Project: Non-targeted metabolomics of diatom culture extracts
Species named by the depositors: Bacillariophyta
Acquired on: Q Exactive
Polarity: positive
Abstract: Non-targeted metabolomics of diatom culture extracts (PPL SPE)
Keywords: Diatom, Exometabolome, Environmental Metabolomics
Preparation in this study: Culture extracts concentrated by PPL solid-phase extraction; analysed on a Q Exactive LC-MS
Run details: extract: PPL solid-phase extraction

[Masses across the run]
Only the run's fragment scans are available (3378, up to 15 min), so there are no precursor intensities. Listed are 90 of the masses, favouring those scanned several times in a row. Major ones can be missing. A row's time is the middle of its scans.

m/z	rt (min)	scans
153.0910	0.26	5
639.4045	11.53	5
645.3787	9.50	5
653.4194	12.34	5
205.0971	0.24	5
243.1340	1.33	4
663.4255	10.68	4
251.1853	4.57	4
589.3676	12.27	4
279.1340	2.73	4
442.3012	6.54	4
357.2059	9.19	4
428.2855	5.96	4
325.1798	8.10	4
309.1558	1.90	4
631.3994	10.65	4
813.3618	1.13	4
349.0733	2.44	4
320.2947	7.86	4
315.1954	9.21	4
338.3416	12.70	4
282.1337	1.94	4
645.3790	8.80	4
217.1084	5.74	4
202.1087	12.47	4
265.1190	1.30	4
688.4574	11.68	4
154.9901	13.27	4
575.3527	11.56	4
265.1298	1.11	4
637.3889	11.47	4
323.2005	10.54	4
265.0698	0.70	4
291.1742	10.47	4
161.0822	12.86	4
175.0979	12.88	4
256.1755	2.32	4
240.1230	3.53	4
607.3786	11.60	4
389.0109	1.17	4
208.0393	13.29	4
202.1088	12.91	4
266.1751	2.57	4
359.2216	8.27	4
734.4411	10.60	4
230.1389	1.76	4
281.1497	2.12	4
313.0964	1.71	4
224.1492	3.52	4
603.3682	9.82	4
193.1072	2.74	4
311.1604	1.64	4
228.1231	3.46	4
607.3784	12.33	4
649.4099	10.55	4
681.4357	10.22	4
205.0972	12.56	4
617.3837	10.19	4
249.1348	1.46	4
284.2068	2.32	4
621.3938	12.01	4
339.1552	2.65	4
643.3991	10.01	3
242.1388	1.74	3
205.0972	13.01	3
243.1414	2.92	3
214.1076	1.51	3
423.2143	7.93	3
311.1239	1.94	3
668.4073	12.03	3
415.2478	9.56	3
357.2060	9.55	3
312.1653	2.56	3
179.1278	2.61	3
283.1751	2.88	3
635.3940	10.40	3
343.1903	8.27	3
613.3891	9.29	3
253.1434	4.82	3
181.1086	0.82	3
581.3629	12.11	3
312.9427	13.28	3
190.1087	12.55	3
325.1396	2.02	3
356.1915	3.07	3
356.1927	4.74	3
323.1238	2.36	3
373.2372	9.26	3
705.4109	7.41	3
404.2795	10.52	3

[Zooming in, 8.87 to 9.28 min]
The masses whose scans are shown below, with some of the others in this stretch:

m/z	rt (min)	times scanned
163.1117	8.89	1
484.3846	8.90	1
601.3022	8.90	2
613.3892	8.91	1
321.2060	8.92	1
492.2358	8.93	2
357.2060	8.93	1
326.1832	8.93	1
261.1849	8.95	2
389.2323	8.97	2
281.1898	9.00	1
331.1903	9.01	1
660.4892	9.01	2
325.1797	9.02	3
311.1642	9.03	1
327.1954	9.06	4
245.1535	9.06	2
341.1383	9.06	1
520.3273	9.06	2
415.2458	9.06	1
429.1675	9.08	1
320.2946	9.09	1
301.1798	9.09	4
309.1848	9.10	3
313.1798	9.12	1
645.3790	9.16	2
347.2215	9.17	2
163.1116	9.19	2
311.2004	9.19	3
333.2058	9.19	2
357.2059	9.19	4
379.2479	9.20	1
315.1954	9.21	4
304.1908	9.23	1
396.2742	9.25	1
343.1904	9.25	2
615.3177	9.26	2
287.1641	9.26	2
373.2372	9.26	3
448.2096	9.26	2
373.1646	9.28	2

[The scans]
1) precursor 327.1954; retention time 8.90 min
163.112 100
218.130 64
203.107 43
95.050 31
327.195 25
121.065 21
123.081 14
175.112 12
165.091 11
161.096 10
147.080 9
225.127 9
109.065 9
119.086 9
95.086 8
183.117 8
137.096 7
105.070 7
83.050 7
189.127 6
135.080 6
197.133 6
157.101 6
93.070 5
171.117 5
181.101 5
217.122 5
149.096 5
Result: Ion formula C21H27O3+; adduct and structure open. Estimated probability 1.00.
Peak formulas, by exact mass:
- 83.050 C5H7O+
- 93.070 C7H9+
- 95.050 C6H7O+
- 95.086 C7H11+
- 105.070 C8H9+
- 109.065 C7H9O+
- 119.086 C9H11+
- 121.065 C8H9O+
- 137.096 C9H13O+ (C12H14O2 lost)
- 147.080 C10H11O+ (C11H16O2 lost)
- 157.101 C12H13+ (C9H14O3 lost)
- 161.096 C11H13O+ (C10H14O2 lost)
- 163.112 C11H15O+ (C10H12O2 lost)
- 165.091 C10H13O2+ (C11H14O lost)
- 171.117 C13H15+ (C8H12O3 lost)
- 175.112 C12H15O+ (C9H12O2 lost)
- 181.101 C14H13+ (C7H14O3 lost)
- 183.117 C14H15+ (C7H12O3 lost)
- 189.127 C13H17O+ (C8H10O2 lost)
- 197.133 C15H17+ (C6H10O3 lost)
- 203.107 C13H15O2+ (C8H12O lost)
- 217.122 C14H17O2+ (C7H10O lost)
- 218.130 C14H18O2+•
- 225.127 C16H17O+ (C5H10O2 lost)
- 327.195 C21H27O3+ precursor

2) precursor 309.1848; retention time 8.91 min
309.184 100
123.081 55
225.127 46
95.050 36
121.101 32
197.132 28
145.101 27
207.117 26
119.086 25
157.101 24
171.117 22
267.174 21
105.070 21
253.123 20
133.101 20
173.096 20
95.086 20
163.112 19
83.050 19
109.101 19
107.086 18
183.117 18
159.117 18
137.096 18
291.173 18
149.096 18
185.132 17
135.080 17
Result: Ion formula C21H25O2+; adduct and structure open. Estimated probability 1.00.
Peak formulas, by exact mass:
- 83.050 C5H7O+
- 95.050 C6H7O+
- 95.086 C7H11+
- 105.070 C8H9+
- 107.086 C8H11+
- 109.101 C8H13+
- 119.086 C9H11+ (C12H14O2 lost)
- 137.096 C9H13O+ (C12H12O lost)
- 157.101 C12H13+ (C9H12O2 lost)
- 159.117 C12H15+ (C9H10O2 lost)
- 163.112 C11H15O+ (C10H10O lost)
- 171.117 C13H15+ (C8H10O2 lost)
- 173.096 C12H13O+ (C9H12O lost)
- 183.117 C14H15+ (C7H10O2 lost)
- 185.132 C14H17+ (C7H8O2 lost)
- 197.132 C15H17+ (C6H8O2 lost)
- 207.117 C16H15+ (C5H10O2 lost)
- 225.127 C16H17O+ (C5H8O lost)
- 253.123 C17H17O2+ (C4H8 lost)
- 267.174 C19H23O+ (C2H2O lost)
- 309.184 C21H25O2+ precursor

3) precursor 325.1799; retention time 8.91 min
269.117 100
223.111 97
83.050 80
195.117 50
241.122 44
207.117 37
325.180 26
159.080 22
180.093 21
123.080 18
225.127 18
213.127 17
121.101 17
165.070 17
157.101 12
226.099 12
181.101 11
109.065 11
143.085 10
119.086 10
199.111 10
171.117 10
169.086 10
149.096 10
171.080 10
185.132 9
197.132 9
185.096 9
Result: Ion formula C21H25O3+; adduct and structure open. Estimated probability 0.99.
Peak formulas, by exact mass:
- 83.050 C5H7O+
- 109.065 C7H9O+
- 119.086 C9H11+
- 143.085 C11H11+ (C10H14O3 lost)
- 157.101 C12H13+ (C9H12O3 lost)
- 159.080 C11H11O+ (C10H14O2 lost)
- 165.070 C13H9+ (C8H16O3 lost)
- 169.086 C9H13O3+ (C12H12 lost)
- 171.080 C12H11O+ (C9H14O2 lost)
- 171.117 C13H15+ (C8H10O3 lost)
- 180.093 C14H12+•
- 181.101 C14H13+ (C7H12O3 lost)
- 185.096 C13H13O+ (C8H12O2 lost)
- 185.132 C14H17+ (C7H8O3 lost)
- 195.117 C15H15+ (C6H10O3 lost)
- 197.132 C15H17+ (C6H8O3 lost)
- 199.111 C14H15O+ (C7H10O2 lost)
- 207.117 C16H15+ (C5H10O3 lost)
- 213.127 C15H17O+ (C6H8O2 lost)
- 223.111 C16H15O+ (C5H10O2 lost)
- 225.127 C16H17O+ (C5H8O2 lost)
- 226.099 C15H14O2+•
- 241.122 C16H17O2+ (C5H8O lost)
- 269.117 C17H17O3+ (C4H8 lost)
- 325.180 C21H25O3+ precursor

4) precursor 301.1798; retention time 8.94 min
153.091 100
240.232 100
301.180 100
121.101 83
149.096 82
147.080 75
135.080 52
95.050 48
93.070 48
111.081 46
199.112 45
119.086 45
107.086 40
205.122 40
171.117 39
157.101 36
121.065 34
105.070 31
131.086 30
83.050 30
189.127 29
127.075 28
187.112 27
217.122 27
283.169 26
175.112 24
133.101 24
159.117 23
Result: Ion formula C19H25O3+; adduct and structure open. Estimated probability 1.00.
Peak formulas, by exact mass:
- 83.050 C5H7O+
- 93.070 C7H9+
- 95.050 C6H7O+
- 105.070 C8H9+ (C11H16O3 lost)
- 107.086 C8H11+ (C11H14O3 lost)
- 111.081 C7H11O+ (C12H14O2 lost)
- 119.086 C9H11+ (C10H14O3 lost)
- 121.065 C8H9O+ (C11H16O2 lost)
- 127.075 C7H11O2+ (C12H14O lost)
- 131.086 C10H11+ (C9H14O3 lost)
- 147.080 C10H11O+ (C9H14O2 lost)
- 153.091 C9H13O2+ (C10H12O lost)
- 157.101 C12H13+ (C7H12O3 lost)
- 159.117 C12H15+ (C7H10O3 lost)
- 171.117 C13H15+ (C6H10O3 lost)
- 175.112 C12H15O+ (C7H10O2 lost)
- 187.112 C13H15O+ (C6H10O2 lost)
- 189.127 C13H17O+ (C6H8O2 lost)
- 199.112 C14H15O+ (C5H10O2 lost)
- 205.122 C13H17O2+ (C6H8O lost)
- 217.122 C14H17O2+ (C5H8O lost)
- 283.169 C19H23O2+ (H2O lost)
- 301.180 C19H25O3+ precursor

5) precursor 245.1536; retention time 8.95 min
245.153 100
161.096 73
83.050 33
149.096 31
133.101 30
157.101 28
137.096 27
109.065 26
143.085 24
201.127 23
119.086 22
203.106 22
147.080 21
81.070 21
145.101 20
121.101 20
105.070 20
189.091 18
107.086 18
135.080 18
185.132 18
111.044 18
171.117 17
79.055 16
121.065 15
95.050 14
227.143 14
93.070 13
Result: Ion formula C16H21O2+; adduct and structure open. Estimated probability 1.00.
Peak formulas, by exact mass:
- 79.055 C6H7+ (C10H14O2 lost)
- 81.070 C6H9+ (C10H12O2 lost)
- 83.050 C5H7O+ (C11H14O lost)
- 93.070 C7H9+ (C9H12O2 lost)
- 95.050 C6H7O+ (C10H14O lost)
- 105.070 C8H9+ (C8H12O2 lost)
- 107.086 C8H11+ (C8H10O2 lost)
- 109.065 C7H9O+ (C9H12O lost)
- 111.044 C6H7O2+ (C10H14 lost)
- 119.086 C9H11+ (C7H10O2 lost)
- 121.065 C8H9O+ (C8H12O lost)
- 137.096 C9H13O+ (C7H8O lost)
- 143.085 C11H11+ (C5H10O2 lost)
- 147.080 C10H11O+ (C6H10O lost)
- 157.101 C12H13+ (C4H8O2 lost)
- 161.096 C11H13O+ (C5H8O lost)
- 171.117 C13H15+ (C3H6O2 lost)
- 185.132 C14H17+ (C2H4O2 lost)
- 189.091 C12H13O2+ (C4H8 lost)
- 201.127 C14H17O+ (C2H4O lost)
- 203.106 C13H15O2+ (C3H6 lost)
- 227.143 C16H19O+ (H2O lost)
- 245.153 C16H21O2+ precursor

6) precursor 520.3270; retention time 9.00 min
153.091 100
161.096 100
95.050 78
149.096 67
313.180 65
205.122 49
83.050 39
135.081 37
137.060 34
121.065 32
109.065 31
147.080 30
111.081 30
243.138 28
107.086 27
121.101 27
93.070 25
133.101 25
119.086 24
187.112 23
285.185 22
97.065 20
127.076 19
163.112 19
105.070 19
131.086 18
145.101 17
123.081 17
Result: Ion C29H46NO7+, likely [M+NH4]+ of C29H42O7; structure open. Estimated probability 0.94.
Peak formulas, by exact mass:
- 83.050 C5H7O+
- 93.070 C7H9+
- 95.050 C6H7O+
- 97.065 C6H9O+
- 105.070 C8H9+
- 107.086 C8H11+
- 109.065 C7H9O+
- 111.081 C7H11O+
- 119.086 C9H11+
- 121.065 C8H9O+
- 127.076 C7H11O2+
- 131.086 C10H11+
- 137.060 C8H9O2+
- 147.080 C10H11O+
- 153.091 C9H13O2+
- 161.096 C11H13O+
- 163.112 C11H15O+
- 187.112 C13H15O+
- 205.122 C13H17O2+
- 243.138 C16H19O2+
- 285.185 C19H25O2+
- 313.180 C20H25O3+
Candidates for C29H42O7 [M+NH4]+, with the chance of each:
- 3beta-Methoxy-2,3-dihydrowithaferin A, COC1CC(=O)C2(C)C3CCC4(C)C(C(C)C5CC(C)=C(CO)C(=O)O5)CCC4C3CC3OC32C1O (10%)
- Spirofungin A, CC(C=CC(O)C(C)C=CC(=O)O)=CCC1OC2(CCC(C)C(C=CC(C)=CC(=O)O)O2)CCC1C (6%)
- none of these (84%)

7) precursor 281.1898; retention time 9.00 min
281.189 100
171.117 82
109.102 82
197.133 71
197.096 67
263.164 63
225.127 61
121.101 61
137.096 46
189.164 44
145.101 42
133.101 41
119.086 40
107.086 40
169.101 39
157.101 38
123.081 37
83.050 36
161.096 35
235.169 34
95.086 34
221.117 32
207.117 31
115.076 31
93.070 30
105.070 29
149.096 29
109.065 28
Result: Ion formula C20H25O+; adduct and structure open. Estimated probability 0.96.
Peak formulas, by exact mass:
- 83.050 C5H7O+ (C15H18 lost)
- 93.070 C7H9+ (C13H16O lost)
- 95.086 C7H11+ (C13H14O lost)
- 105.070 C8H9+ (C12H16O lost)
- 107.086 C8H11+ (C12H14O lost)
- 109.065 C7H9O+ (C13H16 lost)
- 109.102 C8H13+ (C12H12O lost)
- 119.086 C9H11+ (C11H14O lost)
- 137.096 C9H13O+ (C11H12 lost)
- 157.101 C12H13+ (C8H12O lost)
- 161.096 C11H13O+ (C9H12 lost)
- 169.101 C13H13+ (C7H12O lost)
- 171.117 C13H15+ (C7H10O lost)
- 189.164 C14H21+ (C6H4O lost)
- 197.096 C14H13O+ (C6H12 lost)
- 197.133 C15H17+ (C5H8O lost)
- 207.117 C16H15+ (C4H10O lost)
- 225.127 C16H17O+ (C4H8 lost)
- 281.189 C20H25O+ precursor

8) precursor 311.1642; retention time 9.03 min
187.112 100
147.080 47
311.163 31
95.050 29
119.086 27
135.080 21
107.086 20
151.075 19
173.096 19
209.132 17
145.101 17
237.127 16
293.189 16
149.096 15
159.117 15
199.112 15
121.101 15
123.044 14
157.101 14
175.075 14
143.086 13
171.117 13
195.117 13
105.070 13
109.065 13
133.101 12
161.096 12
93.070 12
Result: Ion formula C20H23O3+; adduct and structure open. Estimated probability 0.99.
Peak formulas, by exact mass:
- 93.070 C7H9+
- 95.050 C6H7O+
- 105.070 C8H9+
- 107.086 C8H11+
- 109.065 C7H9O+
- 119.086 C9H11+ (C11H12O3 lost)
- 123.044 C7H7O2+ (C13H16O lost)
- 143.086 C11H11+ (C9H12O3 lost)
- 147.080 C10H11O+ (C10H12O2 lost)
- 151.075 C9H11O2+ (C11H12O lost)
- 157.101 C12H13+ (C8H10O3 lost)
- 159.117 C12H15+ (C8H8O3 lost)
- 161.096 C11H13O+ (C9H10O2 lost)
- 171.117 C13H15+ (C7H8O3 lost)
- 173.096 C12H13O+ (C8H10O2 lost)
- 175.075 C11H11O2+ (C9H12O lost)
- 187.112 C13H15O+ (C7H8O2 lost)
- 195.117 C15H15+ (C5H8O3 lost)
- 199.112 C14H15O+ (C6H8O2 lost)
- 209.132 C16H17+ (C4H6O3 lost)
- 237.127 C17H17O+ (C3H6O2 lost)
- 311.163 C20H23O3+ precursor

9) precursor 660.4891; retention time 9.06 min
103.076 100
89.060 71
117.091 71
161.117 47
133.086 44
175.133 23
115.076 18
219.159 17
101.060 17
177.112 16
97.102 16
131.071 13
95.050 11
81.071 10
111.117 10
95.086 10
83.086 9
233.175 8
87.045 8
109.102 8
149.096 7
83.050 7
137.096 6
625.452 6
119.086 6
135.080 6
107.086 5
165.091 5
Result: Ion C32H70NO12+, likely [M+NH4]+ of C32H66O12; structure open. Estimated probability 0.96.
Peak formulas, by exact mass:
- 81.071 C6H9+
- 83.050 C5H7O+
- 83.086 C6H11+
- 87.045 C4H7O2+
- 89.060 C4H9O2+
- 95.050 C6H7O+
- 95.086 C7H11+
- 97.102 C7H13+
- 101.060 C5H9O2+
- 103.076 C5H11O2+
- 107.086 C8H11+
- 109.102 C8H13+
- 111.117 C8H15+
- 115.076 C6H11O2+
- 117.091 C6H13O2+
- 119.086 C9H11+
- 131.071 C6H11O3+
- 137.096 C9H13O+
- 161.117 C8H17O3+
- 165.091 C10H13O2+
- 175.133 C9H19O3+
- 177.112 C8H17O4+
- 219.159 C11H23O4+
- 233.175 C12H25O4+
- 625.452 C32H65O11+ (H2O + NH3 lost)

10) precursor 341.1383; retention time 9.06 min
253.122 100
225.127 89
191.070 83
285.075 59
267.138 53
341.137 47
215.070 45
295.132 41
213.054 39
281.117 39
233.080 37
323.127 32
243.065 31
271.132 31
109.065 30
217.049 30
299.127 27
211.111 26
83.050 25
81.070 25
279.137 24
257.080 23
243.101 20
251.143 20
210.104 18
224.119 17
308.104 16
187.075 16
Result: Ion formula C20H21O5+; adduct and structure open. Estimated probability 1.00.
Peak formulas, by exact mass:
- 81.070 C6H9+
- 83.050 C5H7O+
- 109.065 C7H9O+
- 187.075 C12H11O2+ (C8H10O3 lost)
- 191.070 C11H11O3+ (C9H10O2 lost)
- 210.104 C15H14O+•
- 211.111 C15H15O+ (C5H6O4 lost)
- 213.054 C13H9O3+ (C7H12O2 lost)
- 215.070 C13H11O3+ (C7H10O2 lost)
- 217.049 C12H9O4+ (C8H12O lost)
- 224.119 C16H16O+•
- 225.127 C16H17O+ (C4H4O4 lost)
- 233.080 C13H13O4+ (C7H8O lost)
- 243.065 C14H11O4+ (C6H10O lost)
- 243.101 C15H15O3+ (C5H6O2 lost)
- 251.143 C18H19O+ (C2H2O4 lost)
- 253.122 C17H17O2+ (C3H4O3 lost)
- 257.080 C15H13O4+ (C5H8O lost)
- 267.138 C18H19O2+ (C2H2O3 lost)
- 271.132 C17H19O3+ (C3H2O2 lost)
- 279.137 C19H19O2+ (CH2O3 lost)
- 281.117 C18H17O3+ (C2H4O2 lost)
- 285.075 C16H13O5+ (C4H8 lost)
- 295.132 C19H19O3+ (CH2O2 lost)
- 299.127 C18H19O4+ (C2H2O lost)
- 308.104 C19H16O4+•
- 323.127 C20H19O4+ (H2O lost)
- 341.137 C20H21O5+ precursor

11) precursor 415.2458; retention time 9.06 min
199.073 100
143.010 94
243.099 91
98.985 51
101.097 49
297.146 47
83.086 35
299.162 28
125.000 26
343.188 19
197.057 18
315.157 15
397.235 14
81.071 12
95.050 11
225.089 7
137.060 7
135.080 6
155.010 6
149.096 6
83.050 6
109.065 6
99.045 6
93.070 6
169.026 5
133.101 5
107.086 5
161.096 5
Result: [M+H]+ of C18H39O8P; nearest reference CCCCOCCOP(=O)(OCCOCCCC)OCCOCCC(C)O, or a close isomer.
Peak formulas, by exact mass:
- 81.071 C6H9+
- 83.086 C6H11+
- 98.985 H4O4P+
- 101.097 C6H13O+
- 125.000 C2H6O4P+
- 143.010 C2H8O5P+
- 155.010 C3H8O5P+
- 169.026 C4H10O5P+
- 197.057 C6H14O5P+
- 199.073 C6H16O5P+
- 225.089 C8H18O5P+ (C10H22O3 lost)
- 243.099 C8H20O6P+ (C10H20O2 lost)
- 297.146 C12H26O6P+ (C6H14O2 lost)
- 299.162 C12H28O6P+ (C6H12O2 lost)
- 315.157 C12H28O7P+ (C6H12O lost)
- 343.188 C14H32O7P+ (C4H8O lost)
- 397.235 C18H38O7P+ (H2O lost)

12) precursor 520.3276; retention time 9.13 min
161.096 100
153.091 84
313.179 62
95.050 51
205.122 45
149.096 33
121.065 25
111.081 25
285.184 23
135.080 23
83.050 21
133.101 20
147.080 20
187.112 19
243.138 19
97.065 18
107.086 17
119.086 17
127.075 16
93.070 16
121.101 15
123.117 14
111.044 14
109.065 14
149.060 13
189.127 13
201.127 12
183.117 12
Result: Ion C29H46NO7+, likely [M+NH4]+ of C29H42O7; structure open. Estimated probability 0.94.
Peak formulas, by exact mass:
- 83.050 C5H7O+
- 93.070 C7H9+
- 95.050 C6H7O+
- 97.065 C6H9O+
- 107.086 C8H11+
- 109.065 C7H9O+
- 111.044 C6H7O2+
- 111.081 C7H11O+
- 119.086 C9H11+
- 121.065 C8H9O+
- 123.117 C9H15+
- 127.075 C7H11O2+
- 147.080 C10H11O+
- 149.060 C9H9O2+
- 153.091 C9H13O2+
- 161.096 C11H13O+
- 183.117 C14H15+
- 187.112 C13H15O+
- 189.127 C13H17O+
- 201.127 C14H17O+
- 205.122 C13H17O2+
- 243.138 C16H19O2+
- 285.184 C19H25O2+
- 313.179 C20H25O3+
Candidates for C29H42O7 [M+NH4]+, with the chance of each:
- 3beta-Methoxy-2,3-dihydrowithaferin A, COC1CC(=O)C2(C)C3CCC4(C)C(C(C)C5CC(C)=C(CO)C(=O)O5)CCC4C3CC3OC32C1O (10%)
- Spirofungin A, CC(C=CC(O)C(C)C=CC(=O)O)=CCC1OC2(CCC(C)C(C=CC(C)=CC(=O)O)O2)CCC1C (6%)
- none of these (84%)

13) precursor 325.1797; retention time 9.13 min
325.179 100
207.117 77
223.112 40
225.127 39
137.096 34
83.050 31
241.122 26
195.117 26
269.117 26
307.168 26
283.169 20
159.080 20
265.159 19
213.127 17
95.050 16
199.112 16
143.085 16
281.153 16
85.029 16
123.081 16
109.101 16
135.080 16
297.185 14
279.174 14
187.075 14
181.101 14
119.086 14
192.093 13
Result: Ion formula C21H25O3+; adduct and structure open. Estimated probability 1.00.
Peak formulas, by exact mass:
- 83.050 C5H7O+
- 85.029 C4H5O2+
- 95.050 C6H7O+
- 109.101 C8H13+
- 119.086 C9H11+
- 137.096 C9H13O+ (C12H12O2 lost)
- 143.085 C11H11+ (C10H14O3 lost)
- 159.080 C11H11O+ (C10H14O2 lost)
- 181.101 C14H13+ (C7H12O3 lost)
- 187.075 C12H11O2+ (C9H14O lost)
- 192.093 C15H12+•
- 195.117 C15H15+ (C6H10O3 lost)
- 199.112 C14H15O+ (C7H10O2 lost)
- 207.117 C16H15+ (C5H10O3 lost)
- 213.127 C15H17O+ (C6H8O2 lost)
- 223.112 C16H15O+ (C5H10O2 lost)
- 225.127 C16H17O+ (C5H8O2 lost)
- 241.122 C16H17O2+ (C5H8O lost)
- 265.159 C19H21O+ (C2H4O2 lost)
- 269.117 C17H17O3+ (C4H8 lost)
- 279.174 C20H23O+ (CH2O2 lost)
- 281.153 C19H21O2+ (C2H4O lost)
- 283.169 C19H23O2+ (C2H2O lost)
- 297.185 C20H25O2+ (CO lost)
- 325.179 C21H25O3+ precursor

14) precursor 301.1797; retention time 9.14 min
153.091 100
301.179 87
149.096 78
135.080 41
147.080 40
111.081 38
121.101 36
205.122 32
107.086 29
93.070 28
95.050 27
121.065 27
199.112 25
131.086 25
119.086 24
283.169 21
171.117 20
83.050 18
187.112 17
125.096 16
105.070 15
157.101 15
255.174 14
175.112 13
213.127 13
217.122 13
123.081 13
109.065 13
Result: Ion formula C19H25O3+; adduct and structure open. Estimated probability 1.00.
Peak formulas, by exact mass:
- 83.050 C5H7O+
- 93.070 C7H9+
- 95.050 C6H7O+
- 105.070 C8H9+ (C11H16O3 lost)
- 107.086 C8H11+ (C11H14O3 lost)
- 109.065 C7H9O+ (C12H16O2 lost)
- 111.081 C7H11O+ (C12H14O2 lost)
- 119.086 C9H11+ (C10H14O3 lost)
- 121.065 C8H9O+ (C11H16O2 lost)
- 125.096 C8H13O+ (C11H12O2 lost)
- 131.086 C10H11+ (C9H14O3 lost)
- 147.080 C10H11O+ (C9H14O2 lost)
- 153.091 C9H13O2+ (C10H12O lost)
- 157.101 C12H13+ (C7H12O3 lost)
- 171.117 C13H15+ (C6H10O3 lost)
- 175.112 C12H15O+ (C7H10O2 lost)
- 187.112 C13H15O+ (C6H10O2 lost)
- 199.112 C14H15O+ (C5H10O2 lost)
- 205.122 C13H17O2+ (C6H8O lost)
- 213.127 C15H17O+ (C4H8O2 lost)
- 217.122 C14H17O2+ (C5H8O lost)
- 255.174 C18H23O+ (CH2O2 lost)
- 283.169 C19H23O2+ (H2O lost)
- 301.179 C19H25O3+ precursor

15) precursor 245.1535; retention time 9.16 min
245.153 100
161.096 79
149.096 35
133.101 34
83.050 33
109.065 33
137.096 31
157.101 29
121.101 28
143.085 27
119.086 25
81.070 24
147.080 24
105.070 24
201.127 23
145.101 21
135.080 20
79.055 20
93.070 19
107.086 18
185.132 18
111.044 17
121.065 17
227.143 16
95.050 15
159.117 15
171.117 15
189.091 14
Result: Ion formula C16H21O2+; adduct and structure open. Estimated probability 1.00.
Peak formulas, by exact mass:
- 79.055 C6H7+ (C10H14O2 lost)
- 81.070 C6H9+ (C10H12O2 lost)
- 83.050 C5H7O+ (C11H14O lost)
- 93.070 C7H9+ (C9H12O2 lost)
- 95.050 C6H7O+ (C10H14O lost)
- 105.070 C8H9+ (C8H12O2 lost)
- 107.086 C8H11+ (C8H10O2 lost)
- 109.065 C7H9O+ (C9H12O lost)
- 111.044 C6H7O2+ (C10H14 lost)
- 119.086 C9H11+ (C7H10O2 lost)
- 121.065 C8H9O+ (C8H12O lost)
- 137.096 C9H13O+ (C7H8O lost)
- 143.085 C11H11+ (C5H10O2 lost)
- 147.080 C10H11O+ (C6H10O lost)
- 157.101 C12H13+ (C4H8O2 lost)
- 159.117 C12H15+ (C4H6O2 lost)
- 161.096 C11H13O+ (C5H8O lost)
- 171.117 C13H15+ (C3H6O2 lost)
- 185.132 C14H17+ (C2H4O2 lost)
- 189.091 C12H13O2+ (C4H8 lost)
- 201.127 C14H17O+ (C2H4O lost)
- 227.143 C16H19O+ (H2O lost)
- 245.153 C16H21O2+ precursor

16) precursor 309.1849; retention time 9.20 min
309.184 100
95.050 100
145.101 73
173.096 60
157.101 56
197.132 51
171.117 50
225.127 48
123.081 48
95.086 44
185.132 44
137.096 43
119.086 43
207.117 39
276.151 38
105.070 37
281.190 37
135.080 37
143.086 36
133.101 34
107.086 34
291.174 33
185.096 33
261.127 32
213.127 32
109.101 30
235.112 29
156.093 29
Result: Ion formula C21H25O2+; adduct and structure open. Estimated probability 1.00.
Peak formulas, by exact mass:
- 95.050 C6H7O+
- 95.086 C7H11+
- 105.070 C8H9+
- 107.086 C8H11+
- 109.101 C8H13+
- 119.086 C9H11+ (C12H14O2 lost)
- 137.096 C9H13O+ (C12H12O lost)
- 143.086 C11H11+ (C10H14O2 lost)
- 156.093 C12H12+•
- 157.101 C12H13+ (C9H12O2 lost)
- 171.117 C13H15+ (C8H10O2 lost)
- 173.096 C12H13O+ (C9H12O lost)
- 185.096 C13H13O+ (C8H12O lost)
- 185.132 C14H17+ (C7H8O2 lost)
- 197.132 C15H17+ (C6H8O2 lost)
- 207.117 C16H15+ (C5H10O2 lost)
- 213.127 C15H17O+ (C6H8O lost)
- 225.127 C16H17O+ (C5H8O lost)
- 235.112 C17H15O+ (C4H10O lost)
- 261.127 C19H17O+
- 276.151 C20H20O+•
- 281.190 C20H25O+ (CO lost)
- 291.174 C21H23O+ (H2O lost)
- 309.184 C21H25O2+ precursor

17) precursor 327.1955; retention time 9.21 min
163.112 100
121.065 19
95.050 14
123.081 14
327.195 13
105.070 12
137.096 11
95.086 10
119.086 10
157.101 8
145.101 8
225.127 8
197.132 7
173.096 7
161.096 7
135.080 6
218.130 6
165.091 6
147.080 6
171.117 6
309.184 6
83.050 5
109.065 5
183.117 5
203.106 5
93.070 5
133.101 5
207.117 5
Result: Ion formula C21H27O3+; adduct and structure open. Estimated probability 1.00.
Peak formulas, by exact mass:
- 83.050 C5H7O+
- 93.070 C7H9+
- 95.050 C6H7O+
- 95.086 C7H11+
- 105.070 C8H9+
- 109.065 C7H9O+
- 119.086 C9H11+
- 121.065 C8H9O+
- 137.096 C9H13O+ (C12H14O2 lost)
- 147.080 C10H11O+ (C11H16O2 lost)
- 157.101 C12H13+ (C9H14O3 lost)
- 161.096 C11H13O+ (C10H14O2 lost)
- 163.112 C11H15O+ (C10H12O2 lost)
- 165.091 C10H13O2+ (C11H14O lost)
- 171.117 C13H15+ (C8H12O3 lost)
- 173.096 C12H13O+ (C9H14O2 lost)
- 183.117 C14H15+ (C7H12O3 lost)
- 197.132 C15H17+ (C6H10O3 lost)
- 203.106 C13H15O2+ (C8H12O lost)
- 207.117 C16H15+ (C5H12O3 lost)
- 225.127 C16H17O+ (C5H10O2 lost)
- 327.195 C21H27O3+ precursor

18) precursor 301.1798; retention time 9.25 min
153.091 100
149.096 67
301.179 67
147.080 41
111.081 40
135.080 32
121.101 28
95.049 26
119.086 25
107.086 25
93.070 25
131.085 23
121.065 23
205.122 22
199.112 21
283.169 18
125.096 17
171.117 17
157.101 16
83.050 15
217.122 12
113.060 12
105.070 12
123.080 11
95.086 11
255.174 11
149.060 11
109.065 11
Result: Ion formula C19H25O3+; adduct and structure open. Estimated probability 1.00.
Peak formulas, by exact mass:
- 83.050 C5H7O+
- 93.070 C7H9+
- 95.049 C6H7O+
- 95.086 C7H11+
- 105.070 C8H9+ (C11H16O3 lost)
- 107.086 C8H11+ (C11H14O3 lost)
- 109.065 C7H9O+ (C12H16O2 lost)
- 111.081 C7H11O+ (C12H14O2 lost)
- 113.060 C6H9O2+ (C13H16O lost)
- 119.086 C9H11+ (C10H14O3 lost)
- 121.065 C8H9O+ (C11H16O2 lost)
- 125.096 C8H13O+ (C11H12O2 lost)
- 131.085 C10H11+ (C9H14O3 lost)
- 147.080 C10H11O+ (C9H14O2 lost)
- 149.060 C9H9O2+ (C10H16O lost)
- 153.091 C9H13O2+ (C10H12O lost)
- 157.101 C12H13+ (C7H12O3 lost)
- 171.117 C13H15+ (C6H10O3 lost)
- 199.112 C14H15O+ (C5H10O2 lost)
- 205.122 C13H17O2+ (C6H8O lost)
- 217.122 C14H17O2+ (C5H8O lost)
- 255.174 C18H23O+ (CH2O2 lost)
- 283.169 C19H23O2+ (H2O lost)
- 301.179 C19H25O3+ precursor

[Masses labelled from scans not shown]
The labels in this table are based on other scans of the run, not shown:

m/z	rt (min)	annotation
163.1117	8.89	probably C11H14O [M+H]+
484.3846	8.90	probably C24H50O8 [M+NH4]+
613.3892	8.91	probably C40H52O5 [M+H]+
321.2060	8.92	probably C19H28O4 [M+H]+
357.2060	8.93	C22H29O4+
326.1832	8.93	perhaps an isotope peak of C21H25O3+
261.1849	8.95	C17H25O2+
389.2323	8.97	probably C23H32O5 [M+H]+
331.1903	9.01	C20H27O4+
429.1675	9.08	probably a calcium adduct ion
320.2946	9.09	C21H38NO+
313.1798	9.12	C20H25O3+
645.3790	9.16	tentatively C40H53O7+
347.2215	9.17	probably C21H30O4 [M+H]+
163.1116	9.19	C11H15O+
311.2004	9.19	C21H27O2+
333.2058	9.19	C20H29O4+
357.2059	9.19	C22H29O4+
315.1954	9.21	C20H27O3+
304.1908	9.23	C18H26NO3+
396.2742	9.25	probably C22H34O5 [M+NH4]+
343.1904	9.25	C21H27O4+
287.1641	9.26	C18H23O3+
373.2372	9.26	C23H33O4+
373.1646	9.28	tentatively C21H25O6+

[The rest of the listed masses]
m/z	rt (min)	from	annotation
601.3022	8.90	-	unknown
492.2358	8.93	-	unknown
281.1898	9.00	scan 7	C20H25O+
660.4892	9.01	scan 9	probably C32H66O12 [M+NH4]+
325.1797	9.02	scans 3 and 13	C21H25O3+
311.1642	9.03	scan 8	C20H23O3+
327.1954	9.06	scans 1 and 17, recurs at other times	C21H27O3+ (perhaps background, or a peak's tail)
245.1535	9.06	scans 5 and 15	C16H21O2+
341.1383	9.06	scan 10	C20H21O5+
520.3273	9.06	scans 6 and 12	probably C29H42O7 [M+NH4]+
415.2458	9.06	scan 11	tentatively CCCCOCCOP(=O)(OCCOCCCC)OCCOCCC(C)O or an isomer, C18H39O8P [M+H]+, usually a lab contaminant
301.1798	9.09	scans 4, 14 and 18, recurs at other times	C19H25O3+ (perhaps background, or a peak's tail)
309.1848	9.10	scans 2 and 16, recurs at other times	C21H25O2+ (perhaps background, or a peak's tail)
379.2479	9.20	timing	probably [M+H]+ of the molecule that gives 396.2742 (C22H34O5)
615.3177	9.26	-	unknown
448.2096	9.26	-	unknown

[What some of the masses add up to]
- At 9.25 min, 2 masses probably come from one molecule, C22H34O5: 396.2742 [M+NH4]+ and 379.2479 [M+H]+.